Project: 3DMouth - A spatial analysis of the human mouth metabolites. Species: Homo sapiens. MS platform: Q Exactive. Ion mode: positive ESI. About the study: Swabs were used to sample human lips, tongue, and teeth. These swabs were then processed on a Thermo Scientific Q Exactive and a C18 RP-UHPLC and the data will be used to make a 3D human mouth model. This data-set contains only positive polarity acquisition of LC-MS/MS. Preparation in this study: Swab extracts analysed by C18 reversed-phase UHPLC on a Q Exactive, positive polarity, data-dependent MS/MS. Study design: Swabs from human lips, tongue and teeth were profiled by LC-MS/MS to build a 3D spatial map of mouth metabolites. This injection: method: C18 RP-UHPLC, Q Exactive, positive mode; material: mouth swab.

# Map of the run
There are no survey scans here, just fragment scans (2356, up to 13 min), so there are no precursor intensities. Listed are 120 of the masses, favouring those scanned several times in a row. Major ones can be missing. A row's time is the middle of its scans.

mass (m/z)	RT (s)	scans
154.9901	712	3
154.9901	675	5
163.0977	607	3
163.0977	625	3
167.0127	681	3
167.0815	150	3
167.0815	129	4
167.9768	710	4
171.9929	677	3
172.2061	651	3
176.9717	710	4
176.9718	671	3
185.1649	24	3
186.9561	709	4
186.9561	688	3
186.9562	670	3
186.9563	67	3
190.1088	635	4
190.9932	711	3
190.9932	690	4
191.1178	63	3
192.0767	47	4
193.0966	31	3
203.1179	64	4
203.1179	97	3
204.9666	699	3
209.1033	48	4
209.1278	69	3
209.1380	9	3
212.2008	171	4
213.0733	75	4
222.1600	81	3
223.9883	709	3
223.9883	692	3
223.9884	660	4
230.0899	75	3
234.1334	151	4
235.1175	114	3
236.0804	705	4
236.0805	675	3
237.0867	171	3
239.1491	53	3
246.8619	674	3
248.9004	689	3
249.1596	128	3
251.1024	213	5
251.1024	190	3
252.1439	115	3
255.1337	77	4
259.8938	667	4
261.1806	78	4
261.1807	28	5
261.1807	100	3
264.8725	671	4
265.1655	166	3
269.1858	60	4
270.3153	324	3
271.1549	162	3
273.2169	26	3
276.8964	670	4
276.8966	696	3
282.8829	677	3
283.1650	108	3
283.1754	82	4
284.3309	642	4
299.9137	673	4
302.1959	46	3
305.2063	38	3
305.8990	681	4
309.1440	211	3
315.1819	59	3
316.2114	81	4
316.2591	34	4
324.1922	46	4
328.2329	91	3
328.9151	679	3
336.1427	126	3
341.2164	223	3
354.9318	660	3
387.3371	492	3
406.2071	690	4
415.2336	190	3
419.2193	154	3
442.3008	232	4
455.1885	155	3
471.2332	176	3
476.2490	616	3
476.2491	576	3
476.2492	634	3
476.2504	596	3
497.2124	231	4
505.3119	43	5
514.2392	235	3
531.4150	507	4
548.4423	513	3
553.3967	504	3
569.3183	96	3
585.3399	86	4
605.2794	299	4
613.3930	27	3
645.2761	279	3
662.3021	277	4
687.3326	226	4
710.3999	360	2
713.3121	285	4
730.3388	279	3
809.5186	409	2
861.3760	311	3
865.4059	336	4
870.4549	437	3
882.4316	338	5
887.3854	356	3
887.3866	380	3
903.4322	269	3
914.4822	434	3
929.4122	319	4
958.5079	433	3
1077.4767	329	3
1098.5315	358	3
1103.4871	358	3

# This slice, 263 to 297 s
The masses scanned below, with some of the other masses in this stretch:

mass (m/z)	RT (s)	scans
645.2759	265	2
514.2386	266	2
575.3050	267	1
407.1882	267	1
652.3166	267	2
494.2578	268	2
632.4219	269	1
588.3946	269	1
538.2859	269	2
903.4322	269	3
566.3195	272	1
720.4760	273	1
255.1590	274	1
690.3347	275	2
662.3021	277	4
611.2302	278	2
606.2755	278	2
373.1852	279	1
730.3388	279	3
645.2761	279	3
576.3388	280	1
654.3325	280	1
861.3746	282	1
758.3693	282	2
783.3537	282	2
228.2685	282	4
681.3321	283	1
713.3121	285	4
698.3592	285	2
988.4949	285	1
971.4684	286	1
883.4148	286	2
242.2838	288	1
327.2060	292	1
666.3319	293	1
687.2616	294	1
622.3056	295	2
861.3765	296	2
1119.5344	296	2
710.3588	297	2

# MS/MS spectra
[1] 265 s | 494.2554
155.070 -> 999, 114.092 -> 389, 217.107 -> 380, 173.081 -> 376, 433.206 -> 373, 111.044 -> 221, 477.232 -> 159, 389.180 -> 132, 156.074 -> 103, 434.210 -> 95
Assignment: Composition C22H40NO11+; not identified further. Likely class: Carboxylic acids and derivatives.
Peak formulas, by exact mass:
- 111.044 C6H7O2+
- 173.081 C8H13O4+
- 217.107 C10H17O5+
- 389.180 C18H29O9+
- 433.206 C20H33O10+
- 477.232 C22H37O11+

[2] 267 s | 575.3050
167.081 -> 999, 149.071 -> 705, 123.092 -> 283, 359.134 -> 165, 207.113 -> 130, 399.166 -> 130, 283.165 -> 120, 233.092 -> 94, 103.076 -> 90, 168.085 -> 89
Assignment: Likely formula C29H42N4O8 ([M+H]+, ion C29H43N4O8+).
Peak formulas, by exact mass:
- 103.076 C5H11O2+
- 123.092 C7H11N2+
- 149.071 C8H9N2O+
- 167.081 C8H11N2O2+
- 207.113 C11H15N2O2+
- 233.092 C12H13N2O3+
- 359.134 C17H19N4O5+
- 399.166 C20H23N4O5+

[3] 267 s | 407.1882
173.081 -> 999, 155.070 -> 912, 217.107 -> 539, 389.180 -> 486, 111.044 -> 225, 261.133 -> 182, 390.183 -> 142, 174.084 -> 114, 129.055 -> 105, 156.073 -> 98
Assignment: Likely formula C18H30O10 ([M+H]+, ion C18H31O10+). Likely class: Carboxylic acids and derivatives.
Peak formulas, by exact mass:
- 111.044 C6H7O2+
- 129.055 C6H9O3+
- 173.081 C8H13O4+
- 217.107 C10H17O5+
- 261.133 C12H21O6+
- 389.180 C18H29O9+

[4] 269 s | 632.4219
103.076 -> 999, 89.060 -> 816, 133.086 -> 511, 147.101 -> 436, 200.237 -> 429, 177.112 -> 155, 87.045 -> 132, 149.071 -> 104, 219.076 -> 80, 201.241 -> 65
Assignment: Composition C29H62NO13+; not identified further.
Peak formulas, by exact mass:
- 87.045 C4H7O2+
- 89.060 C4H9O2+
- 103.076 C5H11O2+
- 133.086 C6H13O3+
- 147.101 C7H15O3+
- 177.112 C8H17O4+
- 200.237 C13H30N+

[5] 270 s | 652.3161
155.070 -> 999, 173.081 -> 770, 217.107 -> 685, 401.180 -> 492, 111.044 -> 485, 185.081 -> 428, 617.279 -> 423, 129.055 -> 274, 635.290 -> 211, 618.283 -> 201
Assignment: Composition C29H50NO15+; not identified further.
Peak formulas, by exact mass:
- 111.044 C6H7O2+
- 129.055 C6H9O3+
- 173.081 C8H13O4+
- 185.081 C9H13O4+
- 217.107 C10H17O5+
- 401.180 C19H29O9+
- 617.279 C29H45O14+
- 635.290 C29H47O15+

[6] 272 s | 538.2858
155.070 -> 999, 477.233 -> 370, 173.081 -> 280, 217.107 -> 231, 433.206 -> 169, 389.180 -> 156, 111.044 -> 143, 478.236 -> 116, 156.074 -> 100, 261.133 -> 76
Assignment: Likely formula C24H40O12 ([M+NH4]+, ion C24H44NO12+). Likely class: Carboxylic acids and derivatives.
Peak formulas, by exact mass:
- 111.044 C6H7O2+
- 173.081 C8H13O4+
- 217.107 C10H17O5+
- 261.133 C12H21O6+
- 389.180 C18H29O9+
- 433.206 C20H33O10+
- 477.233 C22H37O11+

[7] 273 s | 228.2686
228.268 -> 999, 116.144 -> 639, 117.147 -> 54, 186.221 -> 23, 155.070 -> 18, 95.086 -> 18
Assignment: Composition C15H34N+; not identified further. Likely class: Organonitrogen compounds.
Peak formulas, by exact mass:
- 116.144 C7H18N+
- 228.268 precursor

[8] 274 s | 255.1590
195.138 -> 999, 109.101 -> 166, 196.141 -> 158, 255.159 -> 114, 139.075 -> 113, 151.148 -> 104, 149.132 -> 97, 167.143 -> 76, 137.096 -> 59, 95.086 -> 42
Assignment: Composition C14H23O4+; not identified further.
Peak formulas, by exact mass:
- 95.086 C7H11+
- 109.101 C8H13+
- 137.096 C9H13O+
- 139.075 C8H11O2+
- 149.132 C11H17+
- 151.148 C11H19+
- 167.143 C11H19O+
- 195.138 C12H19O2+
- 255.159 precursor

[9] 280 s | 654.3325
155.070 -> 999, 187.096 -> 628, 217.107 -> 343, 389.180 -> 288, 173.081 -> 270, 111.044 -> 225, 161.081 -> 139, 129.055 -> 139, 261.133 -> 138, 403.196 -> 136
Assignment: Likely formula C29H48O15 ([M+NH4]+, ion C29H52NO15+). Likely class: Carboxylic acids and derivatives.
Peak formulas, by exact mass:
- 111.044 C6H7O2+
- 129.055 C6H9O3+
- 161.081 C7H13O4+
- 173.081 C8H13O4+
- 187.096 C9H15O4+
- 217.107 C10H17O5+
- 261.133 C12H21O6+
- 389.180 C18H29O9+
- 403.196 C19H31O9+
Possible structures for C29H48O15 [M+NH4]+ (probability):
- COC(=O)CCCCC(=O)OCCOCCOC(=O)CCCCC(=O)OCCOCCOC(=O)CCCCC(=O)OCCO (in silico), p=12%
- other, p=88%

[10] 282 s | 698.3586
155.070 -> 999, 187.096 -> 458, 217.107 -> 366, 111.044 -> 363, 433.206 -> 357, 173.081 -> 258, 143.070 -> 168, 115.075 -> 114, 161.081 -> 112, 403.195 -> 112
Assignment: Likely formula C31H52O16 ([M+NH4]+, ion C31H56NO16+). Likely class: Carboxylic acids and derivatives.
Peak formulas, by exact mass:
- 111.044 C6H7O2+
- 115.075 C6H11O2+
- 143.070 C7H11O3+
- 161.081 C7H13O4+
- 173.081 C8H13O4+
- 187.096 C9H15O4+
- 217.107 C10H17O5+
- 403.195 C19H31O9+
- 433.206 C20H33O10+

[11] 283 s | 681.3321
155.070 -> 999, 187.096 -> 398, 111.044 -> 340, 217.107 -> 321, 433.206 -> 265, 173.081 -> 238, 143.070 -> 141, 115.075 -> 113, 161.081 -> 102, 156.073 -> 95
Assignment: Elutes with scan 10, and the two masses fit one molecule, C31H52O16, as [M+NH4]+ there and [M+H]+ here. The ion is then C31H53O16+.
Peak formulas, by exact mass:
- 111.044 C6H7O2+
- 115.075 C6H11O2+
- 143.070 C7H11O3+
- 161.081 C7H13O4+
- 173.081 C8H13O4+
- 187.096 C9H15O4+
- 217.107 C10H17O5+
- 433.206 C20H33O10+

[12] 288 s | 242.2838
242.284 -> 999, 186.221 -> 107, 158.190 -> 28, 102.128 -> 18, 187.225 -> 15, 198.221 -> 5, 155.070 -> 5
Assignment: Composition C16H36N+; not identified further. Likely class: Organonitrogen compounds.
Peak formulas, by exact mass:
- 102.128 C6H16N+
- 158.190 C10H24N+
- 186.221 C12H28N+
- 198.221 C13H28N+
- 242.284 precursor

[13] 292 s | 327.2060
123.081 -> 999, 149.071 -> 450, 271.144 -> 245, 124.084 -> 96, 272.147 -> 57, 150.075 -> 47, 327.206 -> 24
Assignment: Likely formula C20H26N2O2 ([M+H]+, ion C20H27N2O2+).
Peak formulas, by exact mass:
- 123.081 C8H11O+
- 149.071 C8H9N2O+
- 271.144 C16H19N2O2+
- 327.206 precursor

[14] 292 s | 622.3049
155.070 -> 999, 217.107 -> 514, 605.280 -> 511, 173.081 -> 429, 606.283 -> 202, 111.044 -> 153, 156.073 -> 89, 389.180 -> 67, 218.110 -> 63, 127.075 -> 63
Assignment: Composition C28H48NO14+; not identified further. Likely class: Carboxylic acids and derivatives.
Peak formulas, by exact mass:
- 111.044 C6H7O2+
- 127.075 C7H11O2+
- 173.081 C8H13O4+
- 217.107 C10H17O5+
- 389.180 C18H29O9+
- 605.280 C28H45O14+

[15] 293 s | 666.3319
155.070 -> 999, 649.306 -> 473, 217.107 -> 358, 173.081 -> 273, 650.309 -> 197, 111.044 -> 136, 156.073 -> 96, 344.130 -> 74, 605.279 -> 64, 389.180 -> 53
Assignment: Likely formula C30H48O15 ([M+NH4]+, ion C30H52NO15+).
Peak formulas, by exact mass:
- 111.044 C6H7O2+
- 173.081 C8H13O4+
- 217.107 C10H17O5+
- 344.130 C22H18NO3+
- 389.180 C18H29O9+
- 605.279 C28H45O14+
- 649.306 C30H49O15+
Possible structures for C30H48O15 [M+NH4]+ (probability):
- O=C1CCCCC(=O)OCCOCCOC(=O)CCCCC(=O)OCCOCCOC(=O)CCCCC(=O)OCCOCCO1 (in silico), p=21%
- other, p=79%

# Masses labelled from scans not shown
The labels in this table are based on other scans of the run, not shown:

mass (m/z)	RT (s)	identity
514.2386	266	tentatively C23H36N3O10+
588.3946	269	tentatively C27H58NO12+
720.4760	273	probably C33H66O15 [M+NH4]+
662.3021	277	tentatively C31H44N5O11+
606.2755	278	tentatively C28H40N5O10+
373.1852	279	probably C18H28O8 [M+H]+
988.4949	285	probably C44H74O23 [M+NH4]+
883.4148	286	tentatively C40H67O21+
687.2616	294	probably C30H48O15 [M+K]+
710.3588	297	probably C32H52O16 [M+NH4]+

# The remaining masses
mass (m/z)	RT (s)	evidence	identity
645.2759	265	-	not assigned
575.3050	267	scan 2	probably C29H42N4O8 [M+H]+
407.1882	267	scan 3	probably C18H30O10 [M+H]+
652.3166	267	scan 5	C29H50NO15+
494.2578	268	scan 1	C22H40NO11+, in a PEG-type series, so probably a contaminant
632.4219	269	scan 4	C29H62NO13+
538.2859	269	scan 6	probably C24H40O12 [M+NH4]+, in a PEG-type series, so probably a contaminant
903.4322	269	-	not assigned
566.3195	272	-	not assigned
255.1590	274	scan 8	C14H23O4+
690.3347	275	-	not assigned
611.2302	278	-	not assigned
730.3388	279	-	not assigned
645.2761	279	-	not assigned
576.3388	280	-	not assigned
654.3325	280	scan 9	probably C29H48O15 [M+NH4]+
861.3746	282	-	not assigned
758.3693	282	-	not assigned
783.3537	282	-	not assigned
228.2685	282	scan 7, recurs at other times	C15H34N+ (perhaps background, or a peak's tail)
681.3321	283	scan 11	probably C31H52O16 [M+H]+
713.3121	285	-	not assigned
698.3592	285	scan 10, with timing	probably [M+NH4]+ of the molecule that gives 681.3321 (C31H52O16)
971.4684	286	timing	probably [M+H]+ of the molecule that gives 988.4949 (C44H74O23)
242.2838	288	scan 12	C16H36N+
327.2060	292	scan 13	probably C20H26N2O2 [M+H]+
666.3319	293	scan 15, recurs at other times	probably C30H48O15 [M+NH4]+ (perhaps background, or a peak's tail)
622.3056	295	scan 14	C28H48NO14+
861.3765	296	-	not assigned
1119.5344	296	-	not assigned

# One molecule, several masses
- At 283 s, 2 masses probably come from one molecule, C31H52O16: 681.3321 [M+H]+ and 698.3592 [M+NH4]+.
- At 285 s, 2 masses probably come from one molecule, C44H74O23: 988.4949 [M+NH4]+ and 971.4684 [M+H]+.